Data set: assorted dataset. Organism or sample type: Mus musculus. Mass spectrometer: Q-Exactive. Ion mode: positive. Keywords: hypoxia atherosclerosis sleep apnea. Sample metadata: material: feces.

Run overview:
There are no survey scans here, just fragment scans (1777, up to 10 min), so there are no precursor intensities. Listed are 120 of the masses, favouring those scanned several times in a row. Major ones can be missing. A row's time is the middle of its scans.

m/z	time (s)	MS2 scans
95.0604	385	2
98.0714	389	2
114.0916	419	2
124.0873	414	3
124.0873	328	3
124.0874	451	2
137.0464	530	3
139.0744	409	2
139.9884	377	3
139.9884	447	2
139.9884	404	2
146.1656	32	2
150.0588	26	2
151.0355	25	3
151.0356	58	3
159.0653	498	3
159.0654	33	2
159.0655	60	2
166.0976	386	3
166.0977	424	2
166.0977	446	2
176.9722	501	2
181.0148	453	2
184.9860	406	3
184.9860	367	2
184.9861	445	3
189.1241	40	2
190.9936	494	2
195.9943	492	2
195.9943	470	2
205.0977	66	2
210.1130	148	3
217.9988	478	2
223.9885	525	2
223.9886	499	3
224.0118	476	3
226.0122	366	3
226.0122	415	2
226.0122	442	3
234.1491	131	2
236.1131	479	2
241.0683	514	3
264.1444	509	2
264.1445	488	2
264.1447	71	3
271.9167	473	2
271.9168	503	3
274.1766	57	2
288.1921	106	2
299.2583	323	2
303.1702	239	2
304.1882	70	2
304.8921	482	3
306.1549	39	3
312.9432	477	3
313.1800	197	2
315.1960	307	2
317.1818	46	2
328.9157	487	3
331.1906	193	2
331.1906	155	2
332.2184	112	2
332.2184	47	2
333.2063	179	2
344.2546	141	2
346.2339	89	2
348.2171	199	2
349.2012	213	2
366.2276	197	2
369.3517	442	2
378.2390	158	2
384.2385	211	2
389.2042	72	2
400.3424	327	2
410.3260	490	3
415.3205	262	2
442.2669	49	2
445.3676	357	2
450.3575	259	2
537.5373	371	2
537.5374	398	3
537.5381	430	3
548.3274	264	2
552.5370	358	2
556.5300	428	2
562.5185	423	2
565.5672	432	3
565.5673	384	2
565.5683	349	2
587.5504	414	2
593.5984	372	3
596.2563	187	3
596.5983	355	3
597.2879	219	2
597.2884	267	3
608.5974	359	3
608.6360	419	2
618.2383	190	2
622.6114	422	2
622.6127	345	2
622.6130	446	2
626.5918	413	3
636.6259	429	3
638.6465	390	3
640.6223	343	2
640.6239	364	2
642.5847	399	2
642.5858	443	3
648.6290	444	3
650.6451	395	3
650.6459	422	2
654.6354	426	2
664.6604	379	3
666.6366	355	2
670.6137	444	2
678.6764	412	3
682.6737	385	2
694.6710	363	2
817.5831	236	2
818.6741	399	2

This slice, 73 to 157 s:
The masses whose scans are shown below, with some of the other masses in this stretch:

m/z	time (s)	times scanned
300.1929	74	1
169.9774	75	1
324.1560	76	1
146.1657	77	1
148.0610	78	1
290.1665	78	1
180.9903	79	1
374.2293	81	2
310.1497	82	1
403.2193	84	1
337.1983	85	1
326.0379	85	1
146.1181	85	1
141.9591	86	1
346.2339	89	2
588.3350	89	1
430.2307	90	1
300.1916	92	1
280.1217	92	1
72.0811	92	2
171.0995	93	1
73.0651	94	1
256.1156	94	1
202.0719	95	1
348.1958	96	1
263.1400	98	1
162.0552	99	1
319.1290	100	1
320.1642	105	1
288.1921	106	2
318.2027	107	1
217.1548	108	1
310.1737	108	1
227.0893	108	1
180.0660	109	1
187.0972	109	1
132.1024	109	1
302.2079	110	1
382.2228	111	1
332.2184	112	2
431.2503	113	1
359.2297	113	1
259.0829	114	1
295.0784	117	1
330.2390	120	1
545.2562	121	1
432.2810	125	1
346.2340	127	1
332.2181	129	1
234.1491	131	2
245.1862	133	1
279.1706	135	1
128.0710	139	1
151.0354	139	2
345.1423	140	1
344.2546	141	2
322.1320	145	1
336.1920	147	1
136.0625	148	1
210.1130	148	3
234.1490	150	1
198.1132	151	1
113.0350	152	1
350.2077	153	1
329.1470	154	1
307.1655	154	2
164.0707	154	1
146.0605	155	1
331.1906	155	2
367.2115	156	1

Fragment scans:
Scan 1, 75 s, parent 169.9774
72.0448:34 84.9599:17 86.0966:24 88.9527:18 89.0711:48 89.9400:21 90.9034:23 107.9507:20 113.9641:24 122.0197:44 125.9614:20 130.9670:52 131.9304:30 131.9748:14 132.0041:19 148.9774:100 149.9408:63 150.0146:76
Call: Likely inorganic or metal-containing ion. This scan alone may not settle the call.

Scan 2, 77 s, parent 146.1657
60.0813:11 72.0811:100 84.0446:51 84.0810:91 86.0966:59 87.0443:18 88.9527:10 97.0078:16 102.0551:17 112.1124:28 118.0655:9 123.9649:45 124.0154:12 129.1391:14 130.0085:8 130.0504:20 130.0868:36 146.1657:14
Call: [M+H]+ of C7H19N3, probably spermidine, NCCCCNCCCN. Much of the strong signal is not assigned to this ion.

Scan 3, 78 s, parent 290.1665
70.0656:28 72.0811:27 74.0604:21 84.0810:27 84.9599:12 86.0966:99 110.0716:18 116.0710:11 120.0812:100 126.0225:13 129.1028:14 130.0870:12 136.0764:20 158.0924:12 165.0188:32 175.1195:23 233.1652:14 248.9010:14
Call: Fragments with one fitting formula: 129.1028 C6H13N2O+, 120.0812 C8H10N+, 110.0716 C5H8N3+, 86.0966 C5H12N+, 84.0810 C5H10N+, 74.0604 C3H8NO+, 72.0811 C4H10N+, 70.0656 C4H8N+. No formula scored well. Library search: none.

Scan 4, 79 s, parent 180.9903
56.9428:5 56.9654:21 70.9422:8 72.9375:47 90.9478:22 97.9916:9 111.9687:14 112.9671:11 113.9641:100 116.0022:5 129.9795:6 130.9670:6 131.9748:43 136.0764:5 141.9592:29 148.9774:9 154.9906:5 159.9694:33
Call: Likely inorganic or metal-containing ion.

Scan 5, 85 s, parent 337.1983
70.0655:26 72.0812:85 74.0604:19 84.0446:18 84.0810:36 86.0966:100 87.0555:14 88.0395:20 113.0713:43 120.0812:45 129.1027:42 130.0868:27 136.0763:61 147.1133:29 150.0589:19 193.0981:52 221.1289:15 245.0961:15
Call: Fragments with one fitting formula: 147.1133 C6H15N2O2+, 136.0763 C8H10NO+, 130.0868 C6H12NO2+, 129.1027 C6H13N2O+, 120.0812 C8H10N+, 113.0713 C5H9N2O+, 88.0395 C3H6NO2+, 87.0555 C3H7N2O+, 86.0966 C5H12N+, 84.0810 C5H10N+, 84.0446 C4H6NO+, 74.0604 C3H8NO+, 72.0812 C4H10N+, 70.0655 C4H8N+. Tentative formulas, best first: C15H25N6O3+, score 0.24; C15H33N2O2S2+, score 0.10. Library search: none.

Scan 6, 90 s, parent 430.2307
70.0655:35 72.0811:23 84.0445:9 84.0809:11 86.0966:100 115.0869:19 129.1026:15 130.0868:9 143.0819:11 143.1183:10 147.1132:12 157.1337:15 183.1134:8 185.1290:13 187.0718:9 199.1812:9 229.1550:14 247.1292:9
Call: Tentative composition C18H32N5O7+. This scan alone may not settle the call.
Fragment ions:
70.0655 = C4H8N+
72.0811 = C4H10N+
84.0445 = C4H6NO+
84.0809 = C5H10N+
86.0966 = C5H12N+
115.0869 = C5H11N2O+
129.1026 = C6H13N2O+
130.0868 = C6H12NO2+
143.0819 = C6H11N2O2+
143.1183 = C7H15N2O+
147.1132 = C6H15N2O2+
157.1337 = C8H17N2O+
183.1134 = C9H15N2O2+
185.1290 = C9H17N2O2+
187.0718 = C7H11N2O4+
199.1812 = C11H23N2O+
229.1550 = C11H21N2O3+
247.1292 = C10H19N2O5+

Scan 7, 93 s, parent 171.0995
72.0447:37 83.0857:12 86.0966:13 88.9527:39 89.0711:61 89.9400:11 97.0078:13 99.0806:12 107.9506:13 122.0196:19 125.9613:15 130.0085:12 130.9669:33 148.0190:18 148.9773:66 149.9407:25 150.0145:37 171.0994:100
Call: Fragments with one fitting formula: 99.0806 C6H11O+. No formula scored well. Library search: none.

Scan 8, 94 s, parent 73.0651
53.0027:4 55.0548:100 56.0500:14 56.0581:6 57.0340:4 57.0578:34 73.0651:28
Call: Likely formula C4H8O ([M+H]+, ion C4H9O+). Likely class: Organooxygen compounds.
Structure candidates for C4H8O [M+H]+, most likely first:
2-methylpropanal, CC(C)C=O 0.39
Butanone, CCC(C)=O 0.11
something else 0.50
Fragment ions:
55.0548 = C4H7+
57.0340 = C3H5O+
73.0651 = precursor

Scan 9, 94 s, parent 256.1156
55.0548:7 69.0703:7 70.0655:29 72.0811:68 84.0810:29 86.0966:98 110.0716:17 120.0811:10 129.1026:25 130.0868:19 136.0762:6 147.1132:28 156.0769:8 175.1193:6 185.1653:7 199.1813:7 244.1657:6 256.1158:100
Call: Tentatively Hopantenic acid, CC(C)(CO)C(O)C(=O)NCCCC(=O)O (C10H19NO5, [M+Na]+).
Structure candidates for C10H19NO5 [M+Na]+, most likely first:
Hopantenic acid, CC(C)(CO)C(O)C(=O)NCCCC(=O)O 0.65
something else 0.35
Fragment ions:
55.0548 = C4H7+
69.0703 = C5H9+
70.0655 = C4H8N+
72.0811 = C4H10N+
84.0810 = C5H10N+
86.0966 = C5H12N+
120.0811 = C8H10N+
130.0868 = C6H12NO2+
136.0762 = C8H10NO+
256.1158 = precursor

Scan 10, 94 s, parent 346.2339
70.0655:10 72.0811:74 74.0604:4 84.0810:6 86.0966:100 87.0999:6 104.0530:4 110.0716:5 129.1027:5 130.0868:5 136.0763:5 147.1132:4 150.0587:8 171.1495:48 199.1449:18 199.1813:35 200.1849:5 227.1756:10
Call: [M+H]+ of C16H31N3O5; a weak lead is Leu-Leu-Thr, CC(C)CC(N)C(=O)NC(CC(C)C)C(=O)NC(C(=O)O)C(C)O or something close to it. Likely class: Polypeptides.
Fragment ions:
70.0655 = C4H8N+
72.0811 = C4H10N+
84.0810 = C5H10N+
86.0966 = C5H12N+
110.0716 = C5H8N3+
129.1027 = C6H13N2O+
130.0868 = C6H12NO2+
136.0763 = C8H10NO+
147.1132 = C6H15N2O2+
171.1495 = C9H19N2O+
199.1449 = C10H19N2O2+
199.1813 = C11H23N2O+
227.1756 = C12H23N2O2+

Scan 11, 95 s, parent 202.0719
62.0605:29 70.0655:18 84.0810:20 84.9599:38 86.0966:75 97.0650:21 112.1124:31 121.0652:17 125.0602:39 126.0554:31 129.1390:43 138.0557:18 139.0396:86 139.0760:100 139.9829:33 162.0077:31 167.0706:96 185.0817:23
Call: Mass differences fit CH2O2 + H2O to 138.0557. Fragments with one fitting formula: 139.0760 C8H11O2+, 139.0396 C7H7O3+, 138.0557 C7H8NO2+, 126.0554 C6H8NO2+, 125.0602 C7H9O2+, 97.0650 C6H9O+, 84.0810 C5H10N+, 70.0655 C4H8N+, 62.0605 C2H8NO+. No formula scored well. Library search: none.

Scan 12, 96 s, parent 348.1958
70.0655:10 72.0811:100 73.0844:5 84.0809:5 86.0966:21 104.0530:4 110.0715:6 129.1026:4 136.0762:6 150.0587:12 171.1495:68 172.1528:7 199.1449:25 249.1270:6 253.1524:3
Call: [M+H]+ of C15H29N3O4S; a weak lead is Val-Val-Met, CSCCC(NC(=O)C(NC(=O)C(N)C(C)C)C(C)C)C(=O)O or something close to it.
Fragment ions:
70.0655 = C4H8N+
72.0811 = C4H10N+
84.0809 = C5H10N+
86.0966 = C5H12N+
110.0715 = C5H8N3+
129.1026 = C6H13N2O+
136.0762 = C8H10NO+
150.0587 = C5H12NO2S+
171.1495 = C9H19N2O+
199.1449 = C10H19N2O2+
249.1270 = C10H21N2O3S+

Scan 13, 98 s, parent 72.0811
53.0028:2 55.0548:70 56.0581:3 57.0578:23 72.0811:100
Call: Tentative composition C4H10N+. May be an in-source fragment.
Fragment ions:
55.0548 = C4H7+
72.0811 = precursor

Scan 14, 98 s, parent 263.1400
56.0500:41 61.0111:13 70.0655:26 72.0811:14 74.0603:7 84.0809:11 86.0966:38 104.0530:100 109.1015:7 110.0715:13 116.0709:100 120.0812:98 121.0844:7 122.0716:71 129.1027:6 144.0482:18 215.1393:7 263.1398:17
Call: Tentative composition C14H19N2O3+. Likely class: Carboxylic acids and derivatives. This scan alone may not settle the call.
Structure candidates for C14H18N2O3 [M+H]+, most likely first:
Prolylyphenylalanine, O=C(O)C(Cc1ccccc1)NC(=O)C1CCCN1 0.18
something else 0.82
Fragment ions:
56.0500 = C3H6N+
70.0655 = C4H8N+
72.0811 = C4H10N+
74.0603 = C3H8NO+
84.0809 = C5H10N+
86.0966 = C5H12N+
109.1015 = C8H13+
116.0709 = C5H10NO2+
120.0812 = C8H10N+
129.1027 = C6H13N2O+
263.1398 = precursor

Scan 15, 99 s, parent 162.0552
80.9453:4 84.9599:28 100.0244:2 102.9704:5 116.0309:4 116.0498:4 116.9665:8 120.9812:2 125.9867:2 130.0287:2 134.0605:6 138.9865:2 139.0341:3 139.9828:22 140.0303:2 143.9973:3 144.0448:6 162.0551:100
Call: The ion is C9H8NO2+. May be an in-source fragment.

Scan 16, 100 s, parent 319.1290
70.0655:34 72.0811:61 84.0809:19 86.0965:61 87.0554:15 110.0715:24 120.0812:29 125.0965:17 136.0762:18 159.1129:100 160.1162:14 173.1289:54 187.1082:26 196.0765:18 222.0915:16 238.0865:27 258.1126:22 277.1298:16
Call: The ion is C16H19N2O5+. This scan alone may not settle the call.
Fragment ions:
70.0655 = C4H8N+
72.0811 = C4H10N+
84.0809 = C5H10N+
86.0965 = C5H12N+
87.0554 = C3H7N2O+
120.0812 = C8H10N+
125.0965 = C8H13O+
136.0762 = C8H10NO+
187.1082 = C8H15N2O3+
196.0765 = C13H10NO+
222.0915 = C15H12NO+
238.0865 = C15H12NO2+
258.1126 = C15H16NO3+

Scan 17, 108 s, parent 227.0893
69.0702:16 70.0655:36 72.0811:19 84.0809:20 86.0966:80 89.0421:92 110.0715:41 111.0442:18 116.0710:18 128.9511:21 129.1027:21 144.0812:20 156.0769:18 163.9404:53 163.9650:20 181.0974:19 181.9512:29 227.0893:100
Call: Fragments with one fitting formula: 156.0769 C6H10N3O2+, 116.0710 C5H10NO2+, 110.0715 C5H8N3+, 84.0809 C5H10N+, 72.0811 C4H10N+, 70.0655 C4H8N+, 69.0702 C5H9+. No formula scored well. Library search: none.

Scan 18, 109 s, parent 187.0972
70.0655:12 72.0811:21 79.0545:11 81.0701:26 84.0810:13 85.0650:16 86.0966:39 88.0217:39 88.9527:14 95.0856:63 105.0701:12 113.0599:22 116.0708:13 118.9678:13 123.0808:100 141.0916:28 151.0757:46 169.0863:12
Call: Mass differences fit H2O to 169.0863, 2 H2O to 151.0757, CH2O2 to 141.0916, CH2O2 + H2O to 123.0808. Fragments with one fitting formula: 141.0916 C8H13O2+, 123.0808 C8H11O+, 116.0708 C5H10NO2+, 113.0599 C6H9O2+, 95.0856 C7H11+, 85.0650 C5H9O+, 84.0810 C5H10N+, 81.0701 C6H9+, 79.0545 C6H7+, 70.0655 C4H8N+. No formula scored well. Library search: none.

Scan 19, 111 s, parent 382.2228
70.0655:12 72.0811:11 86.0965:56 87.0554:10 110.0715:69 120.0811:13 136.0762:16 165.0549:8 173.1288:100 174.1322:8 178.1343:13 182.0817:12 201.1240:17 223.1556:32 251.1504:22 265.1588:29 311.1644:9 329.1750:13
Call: Fragments with one fitting formula: 173.1288 C8H17N2O2+, 136.0762 C8H10NO+, 120.0811 C8H10N+, 110.0715 C5H8N3+, 87.0554 C3H7N2O+, 86.0965 C5H12N+, 72.0811 C4H10N+, 70.0655 C4H8N+. No formula scored well. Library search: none.

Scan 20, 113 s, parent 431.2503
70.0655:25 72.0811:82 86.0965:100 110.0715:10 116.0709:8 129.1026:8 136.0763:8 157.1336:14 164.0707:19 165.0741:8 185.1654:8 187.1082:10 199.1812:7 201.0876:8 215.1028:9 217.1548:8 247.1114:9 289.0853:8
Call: [M+H]+ of C19H34N4O7; a weak lead is CCC(C)C(N)C(=O)NC(C)C(=O)NC(C(=O)NC(CCC(=O)O)C(=O)O)C(C)C or something close to it.
Fragment ions:
70.0655 = C4H8N+
72.0811 = C4H10N+
86.0965 = C5H12N+
110.0715 = C5H8N3+
116.0709 = C5H10NO2+
129.1026 = C6H13N2O+
136.0763 = C8H10NO+
157.1336 = C8H17N2O+
164.0707 = C9H10NO2+
185.1654 = C10H21N2O+
187.1082 = C8H15N2O3+
199.1812 = C11H23N2O+
201.0876 = C8H13N2O4+
215.1028 = C9H15N2O4+
217.1548 = C10H21N2O3+

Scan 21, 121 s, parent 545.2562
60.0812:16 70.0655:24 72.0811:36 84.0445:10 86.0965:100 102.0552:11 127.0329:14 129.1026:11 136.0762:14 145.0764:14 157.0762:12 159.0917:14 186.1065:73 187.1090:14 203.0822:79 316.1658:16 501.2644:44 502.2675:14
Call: Fragments with one fitting formula: 159.0917 C10H11N2+, 157.0762 C10H9N2+, 145.0764 C9H9N2+, 136.0762 C8H10NO+, 129.1026 C6H13N2O+, 102.0552 C4H8NO2+, 86.0965 C5H12N+, 84.0445 C4H6NO+, 72.0811 C4H10N+, 70.0655 C4H8N+, 60.0812 C3H10N+. No formula scored well. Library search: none.

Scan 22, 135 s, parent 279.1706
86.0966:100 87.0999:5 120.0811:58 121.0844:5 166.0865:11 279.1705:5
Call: [M+H]+ of C15H22N2O3; a weak lead is H-Leu-Phe-OH, CC(C)CC(N)C(=O)NC(Cc1ccccc1)C(=O)O or something close to it. Likely class: Carboxylic acids and derivatives.
Fragment ions:
86.0966 = C5H12N+
120.0811 = C8H10N+
166.0865 = C9H12NO2+
279.1705 = precursor

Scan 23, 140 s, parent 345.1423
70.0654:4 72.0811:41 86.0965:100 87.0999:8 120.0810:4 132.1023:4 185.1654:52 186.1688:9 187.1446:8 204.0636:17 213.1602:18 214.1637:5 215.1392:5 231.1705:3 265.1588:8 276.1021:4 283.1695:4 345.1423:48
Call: Fragments with one fitting formula: 86.0965 C5H12N+, 72.0811 C4H10N+. No formula scored well. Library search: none.

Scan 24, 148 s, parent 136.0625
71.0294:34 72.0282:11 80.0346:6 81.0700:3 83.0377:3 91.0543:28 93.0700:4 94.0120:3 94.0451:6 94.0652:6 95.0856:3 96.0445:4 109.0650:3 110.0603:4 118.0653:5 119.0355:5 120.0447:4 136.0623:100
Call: Tentative composition C5H6N5+.

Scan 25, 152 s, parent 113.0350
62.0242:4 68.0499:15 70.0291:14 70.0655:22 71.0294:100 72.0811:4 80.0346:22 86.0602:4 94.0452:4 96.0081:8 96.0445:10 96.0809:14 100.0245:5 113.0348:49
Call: Likely formula C4H4N2O2 ([M+H]+, ion C4H5N2O2+). Much of the strong signal is not assigned to this ion.

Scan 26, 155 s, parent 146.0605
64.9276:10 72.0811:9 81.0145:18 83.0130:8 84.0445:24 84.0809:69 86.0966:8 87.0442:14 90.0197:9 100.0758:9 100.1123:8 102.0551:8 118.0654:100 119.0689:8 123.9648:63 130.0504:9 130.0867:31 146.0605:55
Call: The ion is C9H8NO+. Much of the strong signal is not assigned to this ion.

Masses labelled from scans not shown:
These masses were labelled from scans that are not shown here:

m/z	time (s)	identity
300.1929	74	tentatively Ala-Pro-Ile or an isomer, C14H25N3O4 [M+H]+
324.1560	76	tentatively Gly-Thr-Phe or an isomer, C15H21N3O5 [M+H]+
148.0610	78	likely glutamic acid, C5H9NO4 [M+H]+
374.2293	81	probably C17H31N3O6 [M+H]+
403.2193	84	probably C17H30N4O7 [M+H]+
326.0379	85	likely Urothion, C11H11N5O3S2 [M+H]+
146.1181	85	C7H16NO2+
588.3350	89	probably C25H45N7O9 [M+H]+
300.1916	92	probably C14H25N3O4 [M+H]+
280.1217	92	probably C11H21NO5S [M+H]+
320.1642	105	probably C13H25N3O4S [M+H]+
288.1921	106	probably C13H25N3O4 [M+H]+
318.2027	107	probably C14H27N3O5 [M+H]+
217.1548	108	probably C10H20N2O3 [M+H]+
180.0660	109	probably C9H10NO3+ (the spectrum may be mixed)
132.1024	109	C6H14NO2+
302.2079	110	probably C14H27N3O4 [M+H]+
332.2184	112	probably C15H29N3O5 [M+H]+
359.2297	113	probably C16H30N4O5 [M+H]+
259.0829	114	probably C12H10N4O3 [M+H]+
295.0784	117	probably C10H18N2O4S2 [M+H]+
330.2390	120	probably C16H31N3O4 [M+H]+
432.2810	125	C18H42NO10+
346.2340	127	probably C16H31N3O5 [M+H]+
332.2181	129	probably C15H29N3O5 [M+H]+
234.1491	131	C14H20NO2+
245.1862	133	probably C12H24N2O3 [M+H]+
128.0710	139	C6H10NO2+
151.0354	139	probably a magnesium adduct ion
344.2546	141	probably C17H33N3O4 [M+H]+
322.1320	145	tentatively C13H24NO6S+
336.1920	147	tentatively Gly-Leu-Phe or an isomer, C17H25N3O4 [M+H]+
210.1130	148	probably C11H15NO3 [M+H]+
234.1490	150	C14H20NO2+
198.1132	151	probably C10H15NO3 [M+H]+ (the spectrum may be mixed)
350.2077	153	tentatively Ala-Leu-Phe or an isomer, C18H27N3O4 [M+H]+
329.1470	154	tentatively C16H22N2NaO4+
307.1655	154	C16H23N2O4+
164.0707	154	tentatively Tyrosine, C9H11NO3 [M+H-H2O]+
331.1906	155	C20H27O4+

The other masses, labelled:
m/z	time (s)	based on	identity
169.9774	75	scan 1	probably an inorganic or metal-containing ion
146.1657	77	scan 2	likely spermidine, C7H19N3 [M+H]+ (the spectrum may be mixed)
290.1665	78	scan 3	not assigned
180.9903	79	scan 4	probably an inorganic or metal-containing ion
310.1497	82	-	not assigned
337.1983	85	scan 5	not assigned
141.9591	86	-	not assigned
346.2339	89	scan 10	tentatively Leu-Leu-Thr or an isomer, C16H31N3O5 [M+H]+
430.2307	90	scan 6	tentatively C18H32N5O7+
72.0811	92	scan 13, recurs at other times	tentatively C4H10N+ (perhaps background, or a peak's tail)
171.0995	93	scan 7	not assigned
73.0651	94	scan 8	probably C4H8O [M+H]+
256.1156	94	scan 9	tentatively Hopantenic acid, C10H19NO5 [M+Na]+
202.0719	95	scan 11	not assigned
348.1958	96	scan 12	tentatively Val-Val-Met or an isomer, C15H29N3O4S [M+H]+
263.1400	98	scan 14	tentatively C14H19N2O3+
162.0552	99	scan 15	probably C9H8NO2+
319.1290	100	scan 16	probably C16H19N2O5+
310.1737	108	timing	probably [M+Na]+ of the molecule that gives 288.1921 (C13H25N3O4)
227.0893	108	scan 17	not assigned
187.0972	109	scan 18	not assigned
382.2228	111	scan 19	not assigned
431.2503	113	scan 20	tentatively CCC(C)C(N)C(=O)NC(C)C(=O)NC(C(=O)NC(CCC(=O)O)C(=O)O)C(C)C or an isomer, C19H34N4O7 [M+H]+
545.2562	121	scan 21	not assigned
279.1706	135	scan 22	tentatively H-Leu-Phe-OH or an isomer, C15H22N2O3 [M+H]+
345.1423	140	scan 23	not assigned
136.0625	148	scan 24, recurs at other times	tentatively C5H6N5+ (perhaps background, or a peak's tail)
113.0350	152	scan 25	probably C4H4N2O2 [M+H]+ (the spectrum may be mixed)
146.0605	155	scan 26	probably C9H8NO+ (the spectrum may be mixed)
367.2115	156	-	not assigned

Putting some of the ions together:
- At 106 s, 2 masses probably come from one molecule, C13H25N3O4: 288.1921 [M+H]+ and 310.1737 [M+Na]+.